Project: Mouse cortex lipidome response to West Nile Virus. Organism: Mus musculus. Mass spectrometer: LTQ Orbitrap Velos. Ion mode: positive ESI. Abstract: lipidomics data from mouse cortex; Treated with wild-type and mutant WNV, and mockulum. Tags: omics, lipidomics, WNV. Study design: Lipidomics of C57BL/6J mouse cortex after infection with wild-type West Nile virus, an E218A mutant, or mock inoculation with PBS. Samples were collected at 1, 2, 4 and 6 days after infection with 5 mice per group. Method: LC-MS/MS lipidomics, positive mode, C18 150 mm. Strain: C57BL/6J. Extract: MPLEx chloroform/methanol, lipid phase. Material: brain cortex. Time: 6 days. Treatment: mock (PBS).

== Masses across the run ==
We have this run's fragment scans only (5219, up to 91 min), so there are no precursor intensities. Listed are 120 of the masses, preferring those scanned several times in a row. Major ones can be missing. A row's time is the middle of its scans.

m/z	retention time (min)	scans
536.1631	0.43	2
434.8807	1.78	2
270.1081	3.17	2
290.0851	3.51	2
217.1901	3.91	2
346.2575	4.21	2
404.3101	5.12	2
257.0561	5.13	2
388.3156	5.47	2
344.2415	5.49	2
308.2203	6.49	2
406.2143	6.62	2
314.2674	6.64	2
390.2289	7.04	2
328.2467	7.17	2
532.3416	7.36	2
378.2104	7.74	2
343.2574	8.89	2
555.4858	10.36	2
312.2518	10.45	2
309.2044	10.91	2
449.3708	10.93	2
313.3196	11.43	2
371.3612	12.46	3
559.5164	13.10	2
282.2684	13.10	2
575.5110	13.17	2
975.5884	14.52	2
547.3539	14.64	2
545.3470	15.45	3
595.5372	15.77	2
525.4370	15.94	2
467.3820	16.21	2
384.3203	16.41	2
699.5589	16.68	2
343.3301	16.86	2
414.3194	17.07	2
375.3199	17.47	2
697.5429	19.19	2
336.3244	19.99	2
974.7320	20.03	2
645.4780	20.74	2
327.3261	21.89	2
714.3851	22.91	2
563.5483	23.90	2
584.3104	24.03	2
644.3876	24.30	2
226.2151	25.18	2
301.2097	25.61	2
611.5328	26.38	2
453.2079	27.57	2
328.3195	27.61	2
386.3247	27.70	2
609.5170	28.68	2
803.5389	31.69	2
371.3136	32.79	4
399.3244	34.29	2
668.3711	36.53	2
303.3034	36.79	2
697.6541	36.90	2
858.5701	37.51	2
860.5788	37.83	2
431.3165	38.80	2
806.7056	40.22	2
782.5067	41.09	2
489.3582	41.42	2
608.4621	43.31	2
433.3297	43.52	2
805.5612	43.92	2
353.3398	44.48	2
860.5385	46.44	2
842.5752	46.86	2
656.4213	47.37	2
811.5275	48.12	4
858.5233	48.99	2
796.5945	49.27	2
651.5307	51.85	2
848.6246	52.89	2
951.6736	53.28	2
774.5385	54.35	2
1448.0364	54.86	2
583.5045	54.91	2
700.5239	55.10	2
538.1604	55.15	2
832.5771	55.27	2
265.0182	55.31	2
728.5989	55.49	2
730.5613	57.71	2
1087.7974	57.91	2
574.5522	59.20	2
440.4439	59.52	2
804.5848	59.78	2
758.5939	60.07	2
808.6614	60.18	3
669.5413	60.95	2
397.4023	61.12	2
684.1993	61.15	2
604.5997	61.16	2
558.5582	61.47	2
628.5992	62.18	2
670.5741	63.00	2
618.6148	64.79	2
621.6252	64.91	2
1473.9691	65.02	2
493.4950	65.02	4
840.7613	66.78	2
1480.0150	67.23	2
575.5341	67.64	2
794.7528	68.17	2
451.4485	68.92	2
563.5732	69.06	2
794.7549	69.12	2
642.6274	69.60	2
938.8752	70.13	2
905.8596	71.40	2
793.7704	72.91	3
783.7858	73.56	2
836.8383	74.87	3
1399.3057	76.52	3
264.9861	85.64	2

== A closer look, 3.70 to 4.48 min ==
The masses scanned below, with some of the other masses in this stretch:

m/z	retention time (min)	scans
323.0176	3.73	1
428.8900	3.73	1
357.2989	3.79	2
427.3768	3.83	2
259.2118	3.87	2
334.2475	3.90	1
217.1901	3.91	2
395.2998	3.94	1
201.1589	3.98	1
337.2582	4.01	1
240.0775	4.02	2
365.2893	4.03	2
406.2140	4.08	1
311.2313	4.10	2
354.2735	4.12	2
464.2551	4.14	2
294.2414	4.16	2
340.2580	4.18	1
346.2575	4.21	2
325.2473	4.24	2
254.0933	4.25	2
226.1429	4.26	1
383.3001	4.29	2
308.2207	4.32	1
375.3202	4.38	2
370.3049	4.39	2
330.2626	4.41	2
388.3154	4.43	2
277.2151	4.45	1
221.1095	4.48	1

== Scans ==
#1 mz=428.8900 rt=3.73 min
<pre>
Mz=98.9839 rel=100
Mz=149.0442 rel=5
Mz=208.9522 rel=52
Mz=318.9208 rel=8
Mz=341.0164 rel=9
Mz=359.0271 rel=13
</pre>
Likely Tris(1,3-dichloro-2-propyl) phosphate, O=P(OC(CCl)CCl)(OC(CCl)CCl)OC(CCl)CCl or a close isomer (C9H15Cl6O4P, [M+H]+). (p = 0.77). Class: Organic phosphoric acids and derivatives.
Structure candidates for C9H15Cl6O4P [M+H]+, most likely first: Tris(1,3-dichloro-2-propyl) phosphate, O=P(OC(CCl)CCl)(OC(CCl)CCl)OC(CCl)CCl: 40% | other: 60%
Fragment ions: 208.9522 C3H8Cl2O4P+

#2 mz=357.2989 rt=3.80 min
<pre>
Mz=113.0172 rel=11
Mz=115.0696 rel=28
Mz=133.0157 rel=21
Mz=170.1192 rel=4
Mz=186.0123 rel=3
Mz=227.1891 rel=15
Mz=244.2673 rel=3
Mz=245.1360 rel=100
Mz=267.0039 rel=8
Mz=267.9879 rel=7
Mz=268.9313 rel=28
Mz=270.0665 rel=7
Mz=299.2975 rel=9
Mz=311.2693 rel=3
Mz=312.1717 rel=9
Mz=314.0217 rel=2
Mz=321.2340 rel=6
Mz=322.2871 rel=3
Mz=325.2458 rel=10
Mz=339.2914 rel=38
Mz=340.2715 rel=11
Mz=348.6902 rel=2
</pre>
Tentative composition C21H41O4+. A better scan would help confirm this. Some main peaks are unassigned, so the spectrum may be mixed.

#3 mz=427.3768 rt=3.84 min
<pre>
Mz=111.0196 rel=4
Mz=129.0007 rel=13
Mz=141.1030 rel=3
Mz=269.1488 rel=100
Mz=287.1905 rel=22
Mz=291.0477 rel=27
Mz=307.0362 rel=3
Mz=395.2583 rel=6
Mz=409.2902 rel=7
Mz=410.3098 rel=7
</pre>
Tentative composition C26H51O4+. A better scan would help confirm this. Some main peaks are unassigned, so the spectrum may be mixed.

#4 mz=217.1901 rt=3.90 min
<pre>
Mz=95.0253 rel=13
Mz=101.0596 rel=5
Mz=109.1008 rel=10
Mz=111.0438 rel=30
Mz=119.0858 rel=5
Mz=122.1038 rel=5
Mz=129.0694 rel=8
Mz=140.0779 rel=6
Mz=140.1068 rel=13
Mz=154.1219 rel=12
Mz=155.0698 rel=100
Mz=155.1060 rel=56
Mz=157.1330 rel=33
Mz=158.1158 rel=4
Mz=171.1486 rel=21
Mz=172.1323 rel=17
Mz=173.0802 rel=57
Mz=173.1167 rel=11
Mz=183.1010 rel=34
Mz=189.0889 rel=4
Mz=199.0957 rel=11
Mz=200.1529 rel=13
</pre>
Mass differences fit C2H7N to 172.1323, C2H6O to 171.1486. Low-mass fragments fit 157.1330 C8H17N2O+. Formula: undetermined. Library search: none.

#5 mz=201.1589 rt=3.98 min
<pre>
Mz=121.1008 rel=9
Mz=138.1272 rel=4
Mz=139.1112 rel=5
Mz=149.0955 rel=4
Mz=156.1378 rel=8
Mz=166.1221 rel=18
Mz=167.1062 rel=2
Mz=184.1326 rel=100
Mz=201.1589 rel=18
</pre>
[M+H]+ of C10H20N2O2; a weak lead is decanediamide, NC(=O)CCCCCCCCC(N)=O or something close to it. (p = 0.50).
Structure candidates for C10H20N2O2 [M+H]+, most likely first: decanediamide, NC(=O)CCCCCCCCC(N)=O: 37% | 2-methylnonanediamide, CC(CCCCCCC(N)=O)C(N)=O: 3% | other: 60%
Fragment ions: 121.1008 C9H13+ | 139.1112 C9H15O+ (loss of CH6N2O) | 156.1378 C9H18NO+ (loss of CH3NO) | 166.1221 C10H16NO+ (loss of H2O + NH3) | 184.1326 C10H18NO2+ (loss of NH3) | 201.1589 C10H21N2O2+ (precursor)

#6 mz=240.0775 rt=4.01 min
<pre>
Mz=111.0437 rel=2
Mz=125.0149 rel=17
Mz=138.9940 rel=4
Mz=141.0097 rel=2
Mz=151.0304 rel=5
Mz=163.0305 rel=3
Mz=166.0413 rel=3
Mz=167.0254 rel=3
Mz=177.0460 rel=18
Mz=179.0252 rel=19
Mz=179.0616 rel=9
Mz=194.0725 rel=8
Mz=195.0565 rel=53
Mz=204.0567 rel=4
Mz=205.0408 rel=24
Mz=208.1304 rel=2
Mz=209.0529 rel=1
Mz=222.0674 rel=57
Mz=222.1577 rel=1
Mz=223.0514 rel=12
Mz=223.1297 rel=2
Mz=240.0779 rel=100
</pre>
Likely Hydroxynorketamine, NC1(c2ccccc2Cl)CCCC(O)C1=O (C12H14ClNO2, [M+H]+). (p = 0.72). Class: Benzene and substituted derivatives.
Structure candidates for C12H14ClNO2 [M+H]+, most likely first: Hydroxynorketamine, NC1(c2ccccc2Cl)CCCC(O)C1=O: 72% | 2-amino-2-(2-chlorophenyl)-5-hydroxycyclohexan-1-one, NC1(c2ccccc2Cl)CCC(O)CC1=O: 5% | other: 23%
Fragment ions: 125.0149 C7H6Cl+ chlorobenzyl | 138.9940 C7H4ClO+ | 151.0304 C9H8Cl+ (loss of C3H7NO2) | 163.0305 C10H8Cl+ (loss of C2H7NO2) | 166.0413 C9H9ClN+ (loss of C3H6O2) | 167.0254 C9H8ClO+ (loss of C3H7NO) | 177.0460 C11H10Cl+ (loss of CH5NO2) | 179.0252 C10H8ClO+ (loss of C2H7NO) | 179.0616 C11H12Cl+ (loss of CH3NO2) | 194.0725 C11H13ClN+ (loss of CH2O2) | 195.0565 C11H12ClO+ (loss of CH3NO) | 204.0567 C12H11ClN+ (loss of 2 H2O) | 205.0408 C12H10ClO+ (loss of H2O + NH3) | 222.0674 C12H13ClNO+ (loss of H2O) | 223.0514 C12H12ClO2+ (loss of NH3) | 240.0779 C12H15ClNO2+ (precursor)

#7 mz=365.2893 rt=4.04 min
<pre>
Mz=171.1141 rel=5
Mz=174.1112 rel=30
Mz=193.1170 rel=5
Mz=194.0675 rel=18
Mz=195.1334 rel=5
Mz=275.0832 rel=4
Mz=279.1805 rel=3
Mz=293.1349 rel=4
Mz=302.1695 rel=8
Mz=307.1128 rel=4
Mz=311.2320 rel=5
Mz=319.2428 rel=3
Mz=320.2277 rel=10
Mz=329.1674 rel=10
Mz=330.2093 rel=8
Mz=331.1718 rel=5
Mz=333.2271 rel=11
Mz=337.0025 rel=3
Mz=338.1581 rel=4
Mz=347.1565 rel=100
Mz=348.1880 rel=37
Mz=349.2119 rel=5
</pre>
Tentative composition C20H37N4O2+. A better scan would help confirm this.

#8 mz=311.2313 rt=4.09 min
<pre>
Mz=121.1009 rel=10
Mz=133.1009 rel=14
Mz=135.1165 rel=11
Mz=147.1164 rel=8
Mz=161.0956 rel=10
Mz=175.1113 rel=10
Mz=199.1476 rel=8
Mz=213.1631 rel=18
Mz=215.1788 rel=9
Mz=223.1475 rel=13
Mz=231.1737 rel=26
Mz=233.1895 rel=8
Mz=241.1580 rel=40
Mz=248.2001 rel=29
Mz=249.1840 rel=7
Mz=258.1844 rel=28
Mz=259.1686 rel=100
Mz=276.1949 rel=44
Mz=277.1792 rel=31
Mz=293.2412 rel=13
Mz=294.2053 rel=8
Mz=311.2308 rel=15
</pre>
Mass differences fit H2O + NH3 to 276.1949. Low-mass fragments fit 147.1164 C11H15+, 135.1165 C10H15+, 133.1009 C10H13+, 121.1009 C9H13+. Ranked ion formulas (unconfirmed): C17H31N2O3+, score 0.26. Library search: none.

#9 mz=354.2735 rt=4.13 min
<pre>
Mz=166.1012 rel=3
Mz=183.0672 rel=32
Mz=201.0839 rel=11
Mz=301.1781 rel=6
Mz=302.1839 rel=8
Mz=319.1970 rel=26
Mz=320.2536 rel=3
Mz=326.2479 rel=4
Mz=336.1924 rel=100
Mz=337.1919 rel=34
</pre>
The ion is C19H36N3O3+. A better scan would help confirm this. Some main peaks are unassigned, so the spectrum may be mixed.

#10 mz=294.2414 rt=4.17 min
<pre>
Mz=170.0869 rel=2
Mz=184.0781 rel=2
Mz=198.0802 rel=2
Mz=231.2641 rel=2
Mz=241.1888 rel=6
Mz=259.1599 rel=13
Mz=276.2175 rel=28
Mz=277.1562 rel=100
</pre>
The ion is C18H32NO2+. A better scan would help confirm this. Some main peaks are unassigned, so the spectrum may be mixed.

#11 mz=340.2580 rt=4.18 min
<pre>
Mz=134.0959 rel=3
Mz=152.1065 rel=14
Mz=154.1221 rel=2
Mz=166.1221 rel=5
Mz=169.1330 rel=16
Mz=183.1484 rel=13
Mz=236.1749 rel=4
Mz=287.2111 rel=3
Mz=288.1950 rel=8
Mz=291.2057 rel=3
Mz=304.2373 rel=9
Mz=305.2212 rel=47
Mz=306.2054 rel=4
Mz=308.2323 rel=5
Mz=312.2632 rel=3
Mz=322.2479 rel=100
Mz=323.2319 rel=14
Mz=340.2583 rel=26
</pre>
C18H34N3O3+; most likely C18H33N3O3 as [M+H]+. No structure assigned. (p = 0.77).
Fragment ions: 152.1065 C9H14NO+ | 166.1221 C10H16NO+ | 169.1330 C9H17N2O+ | 183.1484 C10H19N2O+ | 304.2373 C18H30N3O+ (loss of 2 H2O) | 305.2212 C18H29N2O2+ (loss of H2O + NH3) | 308.2323 C17H30N3O2+ (loss of CH4O) | 322.2479 C18H32N3O2+ (loss of H2O) | 323.2319 C18H31N2O3+ (loss of NH3) | 340.2583 C18H34N3O3+ (precursor)

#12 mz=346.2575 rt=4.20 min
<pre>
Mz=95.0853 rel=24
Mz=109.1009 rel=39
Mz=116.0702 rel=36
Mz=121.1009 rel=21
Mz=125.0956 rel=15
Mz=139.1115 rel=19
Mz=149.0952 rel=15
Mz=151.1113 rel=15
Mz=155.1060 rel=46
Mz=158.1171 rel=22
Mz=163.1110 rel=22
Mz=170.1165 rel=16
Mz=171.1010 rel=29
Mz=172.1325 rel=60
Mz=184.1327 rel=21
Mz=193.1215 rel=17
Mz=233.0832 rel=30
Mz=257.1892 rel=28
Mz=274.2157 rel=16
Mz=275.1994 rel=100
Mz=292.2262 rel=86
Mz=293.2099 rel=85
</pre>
C18H36NO5+; most likely C18H35NO5 as [M+H]+. No structure assigned. (p = 0.70).
Fragment ions: 95.0853 C7H11+ | 109.1009 C8H13+ | 116.0702 C5H10NO2+ | 121.1009 C9H13+ | 125.0956 C8H13O+ | 139.1115 C9H15O+ | 149.0952 C10H13O+ | 151.1113 C10H15O+ | 155.1060 C9H15O2+ | 158.1171 C8H16NO2+ | 163.1110 C11H15O+ | 170.1165 C9H16NO2+ | 171.1010 C9H15O3+ | 172.1325 C9H18NO2+ | 184.1327 C10H18NO2+ | 257.1892 C18H25O+ | 274.2157 C18H28NO+ | 275.1994 C18H27O2+ | 292.2262 C18H30NO2+ (loss of 3 H2O) | 293.2099 C18H29O3+ (loss of 2 H2O + NH3)

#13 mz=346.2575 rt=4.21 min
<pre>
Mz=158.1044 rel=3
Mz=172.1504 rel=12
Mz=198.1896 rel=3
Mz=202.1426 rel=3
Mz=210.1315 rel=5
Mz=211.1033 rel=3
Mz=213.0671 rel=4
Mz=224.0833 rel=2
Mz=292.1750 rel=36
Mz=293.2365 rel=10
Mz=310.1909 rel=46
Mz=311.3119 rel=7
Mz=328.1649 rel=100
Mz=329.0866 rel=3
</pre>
The ion is C18H36NO5+. A better scan would help confirm this. Some main peaks are unassigned, so the spectrum may be mixed.

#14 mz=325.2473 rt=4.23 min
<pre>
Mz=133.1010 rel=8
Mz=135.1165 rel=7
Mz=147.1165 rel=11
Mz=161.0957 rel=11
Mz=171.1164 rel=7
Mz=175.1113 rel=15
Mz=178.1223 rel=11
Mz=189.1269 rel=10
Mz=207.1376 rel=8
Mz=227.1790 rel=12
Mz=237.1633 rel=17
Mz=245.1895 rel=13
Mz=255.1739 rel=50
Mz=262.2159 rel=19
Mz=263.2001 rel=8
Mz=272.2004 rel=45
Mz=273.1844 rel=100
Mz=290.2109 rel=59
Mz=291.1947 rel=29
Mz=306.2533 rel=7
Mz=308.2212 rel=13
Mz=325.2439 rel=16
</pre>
Mass differences fit NH3 to 308.2212, H2O + NH3 to 290.2109. Ranked ion formulas (unconfirmed): C18H33N2O3+, score 0.80. Top candidate: [M+H]+ of C18H32N2O3. Under C18H33N2O3+: assigned ions: 308.2212 C18H30NO3+, 290.2109 C18H28NO2+, 272.2004 C18H26NO+, 263.2001 C17H27O2+, 262.2159 C17H28NO+, 245.1895 C17H25O+, 227.1790 C17H23+, 207.1376 C13H19O2+, 178.1223 C11H16NO+, 175.1113 C12H15O+, 171.1164 C13H15+, 161.0957 C11H13O+, 147.1165 C11H15+, 135.1165 C10H15+, 133.1010 C10H13+. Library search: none.

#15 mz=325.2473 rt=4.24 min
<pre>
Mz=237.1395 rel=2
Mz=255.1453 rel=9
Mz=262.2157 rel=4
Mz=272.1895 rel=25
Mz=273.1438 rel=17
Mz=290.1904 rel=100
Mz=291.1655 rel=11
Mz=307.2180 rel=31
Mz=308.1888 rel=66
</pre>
Tentative composition C18H33N2O3+. This ion alone may not settle the call. Some main peaks are unassigned, so the spectrum may be mixed.

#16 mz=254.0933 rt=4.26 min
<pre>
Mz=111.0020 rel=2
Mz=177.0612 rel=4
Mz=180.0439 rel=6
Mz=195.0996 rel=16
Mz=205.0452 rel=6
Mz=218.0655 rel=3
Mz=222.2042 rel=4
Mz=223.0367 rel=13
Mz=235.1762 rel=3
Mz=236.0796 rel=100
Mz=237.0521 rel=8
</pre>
The ion is C13H17ClNO2+. A better scan would help confirm this.

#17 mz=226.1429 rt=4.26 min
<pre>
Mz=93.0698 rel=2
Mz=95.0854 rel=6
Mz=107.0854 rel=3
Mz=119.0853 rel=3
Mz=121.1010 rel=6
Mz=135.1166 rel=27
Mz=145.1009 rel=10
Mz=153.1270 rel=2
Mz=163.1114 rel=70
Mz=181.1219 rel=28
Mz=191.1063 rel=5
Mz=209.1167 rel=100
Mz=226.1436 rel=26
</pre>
The ion is C12H20NO3+. (p = 1.00).
Fragment ions: 95.0854 C7H11+ | 121.1010 C9H13+ | 135.1166 C10H15+ (loss of C2H5NO3) | 145.1009 C11H13+ | 163.1114 C11H15O+ (loss of CH5NO2) | 181.1219 C11H17O2+ (loss of CH3NO) | 191.1063 C12H15O2+ (loss of H2O + NH3) | 209.1167 C12H17O3+ (loss of NH3) | 226.1436 C12H20NO3+ (precursor)

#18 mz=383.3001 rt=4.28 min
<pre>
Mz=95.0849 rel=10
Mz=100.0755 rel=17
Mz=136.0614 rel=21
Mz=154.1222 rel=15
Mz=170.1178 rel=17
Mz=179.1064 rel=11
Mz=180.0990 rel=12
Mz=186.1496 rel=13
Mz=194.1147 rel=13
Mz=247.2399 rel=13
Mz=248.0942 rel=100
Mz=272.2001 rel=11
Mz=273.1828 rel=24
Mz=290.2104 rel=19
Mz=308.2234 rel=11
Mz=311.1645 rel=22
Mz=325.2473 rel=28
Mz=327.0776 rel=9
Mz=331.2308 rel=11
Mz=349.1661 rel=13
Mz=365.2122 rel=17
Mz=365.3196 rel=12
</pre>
Low-mass fragments fit 170.1178 C9H16NO2+, 154.1222 C9H16NO+, 136.0614 C5H6N5+, 100.0755 C5H10NO+, 95.0849 C7H11+. Formula: undetermined. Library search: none.

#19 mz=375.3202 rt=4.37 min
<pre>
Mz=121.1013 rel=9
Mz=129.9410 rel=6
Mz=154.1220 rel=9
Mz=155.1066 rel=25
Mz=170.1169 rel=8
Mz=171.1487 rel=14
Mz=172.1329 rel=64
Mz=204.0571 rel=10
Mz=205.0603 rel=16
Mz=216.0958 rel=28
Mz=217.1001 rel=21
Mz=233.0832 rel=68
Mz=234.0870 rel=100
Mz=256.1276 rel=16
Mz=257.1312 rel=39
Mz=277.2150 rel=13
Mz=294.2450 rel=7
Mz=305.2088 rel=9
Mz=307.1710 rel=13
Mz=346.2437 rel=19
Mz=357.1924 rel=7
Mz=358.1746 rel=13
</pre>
Low-mass fragments fit 172.1329 C9H18NO2+, 171.1487 C9H19N2O+, 155.1066 C9H15O2+, 121.1013 C9H13+. Formula: undetermined. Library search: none.

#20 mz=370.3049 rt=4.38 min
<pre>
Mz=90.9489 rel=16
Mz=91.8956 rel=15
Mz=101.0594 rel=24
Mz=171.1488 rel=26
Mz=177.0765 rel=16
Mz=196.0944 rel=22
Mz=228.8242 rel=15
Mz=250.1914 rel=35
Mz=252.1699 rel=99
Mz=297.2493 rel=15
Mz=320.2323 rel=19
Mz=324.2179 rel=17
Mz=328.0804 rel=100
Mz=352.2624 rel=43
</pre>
Low-mass fragments fit 171.1488 C9H19N2O+, 101.0594 C5H9O2+. Formula: undetermined. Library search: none.

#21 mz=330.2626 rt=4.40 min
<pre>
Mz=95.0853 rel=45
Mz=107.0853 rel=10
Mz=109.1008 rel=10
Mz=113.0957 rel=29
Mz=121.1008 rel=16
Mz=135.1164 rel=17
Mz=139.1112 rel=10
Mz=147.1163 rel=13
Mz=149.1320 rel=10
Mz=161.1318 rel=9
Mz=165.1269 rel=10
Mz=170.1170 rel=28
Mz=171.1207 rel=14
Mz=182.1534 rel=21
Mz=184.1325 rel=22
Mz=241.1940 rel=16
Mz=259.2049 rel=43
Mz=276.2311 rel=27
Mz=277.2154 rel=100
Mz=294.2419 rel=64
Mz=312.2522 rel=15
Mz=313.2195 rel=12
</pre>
The ion is C18H36NO4+. (p = 1.00).
Fragment ions: 95.0853 C7H11+ | 107.0853 C8H11+ | 109.1008 C8H13+ | 113.0957 C7H13O+ | 121.1008 C9H13+ | 135.1164 C10H15+ | 139.1112 C9H15O+ | 147.1163 C11H15+ | 149.1320 C11H17+ | 161.1318 C12H17+ | 165.1269 C11H17O+ | 170.1170 C9H16NO2+ | 182.1534 C11H20NO+ | 184.1325 C10H18NO2+ | 241.1940 C18H25+ | 259.2049 C18H27O+ | 276.2311 C18H30NO+ (loss of 3 H2O) | 277.2154 C18H29O2+ (loss of 2 H2O + NH3) | 294.2419 C18H32NO2+ (loss of 2 H2O) | 312.2522 C18H34NO3+ (loss of H2O)

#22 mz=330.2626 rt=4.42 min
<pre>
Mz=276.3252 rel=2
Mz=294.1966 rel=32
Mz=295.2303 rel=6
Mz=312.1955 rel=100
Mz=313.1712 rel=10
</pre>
Tentative composition C18H36NO4+. Some main peaks are unassigned, so the spectrum may be mixed.

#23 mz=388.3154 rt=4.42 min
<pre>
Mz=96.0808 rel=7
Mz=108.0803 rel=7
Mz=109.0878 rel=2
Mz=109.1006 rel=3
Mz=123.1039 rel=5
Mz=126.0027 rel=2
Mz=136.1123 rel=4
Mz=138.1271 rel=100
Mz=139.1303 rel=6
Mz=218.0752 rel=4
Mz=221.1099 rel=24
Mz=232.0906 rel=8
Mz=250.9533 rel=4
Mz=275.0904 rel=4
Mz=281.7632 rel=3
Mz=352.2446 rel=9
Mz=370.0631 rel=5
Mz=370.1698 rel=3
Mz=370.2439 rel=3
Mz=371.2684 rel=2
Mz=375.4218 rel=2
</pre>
Low-mass fragments fit 138.1271 C9H16N+, 108.0803 C7H10N+, 96.0808 C6H10N+. Formula: undetermined. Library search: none.

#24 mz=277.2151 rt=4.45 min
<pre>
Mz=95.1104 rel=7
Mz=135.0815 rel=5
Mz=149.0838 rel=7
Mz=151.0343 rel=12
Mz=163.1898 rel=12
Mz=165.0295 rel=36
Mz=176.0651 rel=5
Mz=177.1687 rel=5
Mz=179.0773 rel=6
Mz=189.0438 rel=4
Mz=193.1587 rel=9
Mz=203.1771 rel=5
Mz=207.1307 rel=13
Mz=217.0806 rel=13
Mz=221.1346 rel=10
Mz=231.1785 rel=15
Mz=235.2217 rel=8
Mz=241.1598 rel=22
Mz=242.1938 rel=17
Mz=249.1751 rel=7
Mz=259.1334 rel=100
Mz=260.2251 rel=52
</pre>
The ion is C18H29O2+. A better scan would help confirm this. Some main peaks are unassigned, so the spectrum may be mixed.

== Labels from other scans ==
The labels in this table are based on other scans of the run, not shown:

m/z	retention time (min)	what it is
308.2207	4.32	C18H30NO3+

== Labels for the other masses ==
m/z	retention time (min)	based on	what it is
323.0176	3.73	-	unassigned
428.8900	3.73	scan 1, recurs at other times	likely Tris(1,3-dichloro-2-propyl) phosphate or an isomer, C9H15Cl6O4P [M+H]+, usually a lab contaminant (perhaps background, or a peak's tail)
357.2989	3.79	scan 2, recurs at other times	tentatively C21H41O4+ (the spectrum may be mixed) (perhaps background, or a peak's tail)
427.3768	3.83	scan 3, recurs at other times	tentatively C26H51O4+ (the spectrum may be mixed) (perhaps background, or a peak's tail)
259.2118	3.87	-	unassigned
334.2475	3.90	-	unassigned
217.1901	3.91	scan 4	unassigned
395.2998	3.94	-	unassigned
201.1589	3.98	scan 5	tentatively decanediamide or an isomer, C10H20N2O2 [M+H]+
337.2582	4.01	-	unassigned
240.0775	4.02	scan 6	likely Hydroxynorketamine, C12H14ClNO2 [M+H]+
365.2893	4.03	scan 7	tentatively C20H37N4O2+
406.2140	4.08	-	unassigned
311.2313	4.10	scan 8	unassigned
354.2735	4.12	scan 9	probably C19H36N3O3+ (the spectrum may be mixed)
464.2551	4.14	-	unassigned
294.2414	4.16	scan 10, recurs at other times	probably C18H32NO2+ (the spectrum may be mixed) (perhaps background, or a peak's tail)
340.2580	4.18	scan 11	probably C18H33N3O3 [M+H]+
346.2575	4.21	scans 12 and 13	probably C18H35NO5 [M+H]+
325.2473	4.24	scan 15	tentatively C18H33N2O3+ (the spectrum may be mixed)
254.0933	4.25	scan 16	probably C13H17ClNO2+
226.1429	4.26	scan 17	C12H20NO3+
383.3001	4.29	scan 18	unassigned
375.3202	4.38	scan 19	unassigned
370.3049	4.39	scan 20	unassigned
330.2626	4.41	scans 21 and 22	C18H36NO4+
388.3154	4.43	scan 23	unassigned
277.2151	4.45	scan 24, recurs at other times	probably C18H29O2+ (the spectrum may be mixed) (perhaps background, or a peak's tail)
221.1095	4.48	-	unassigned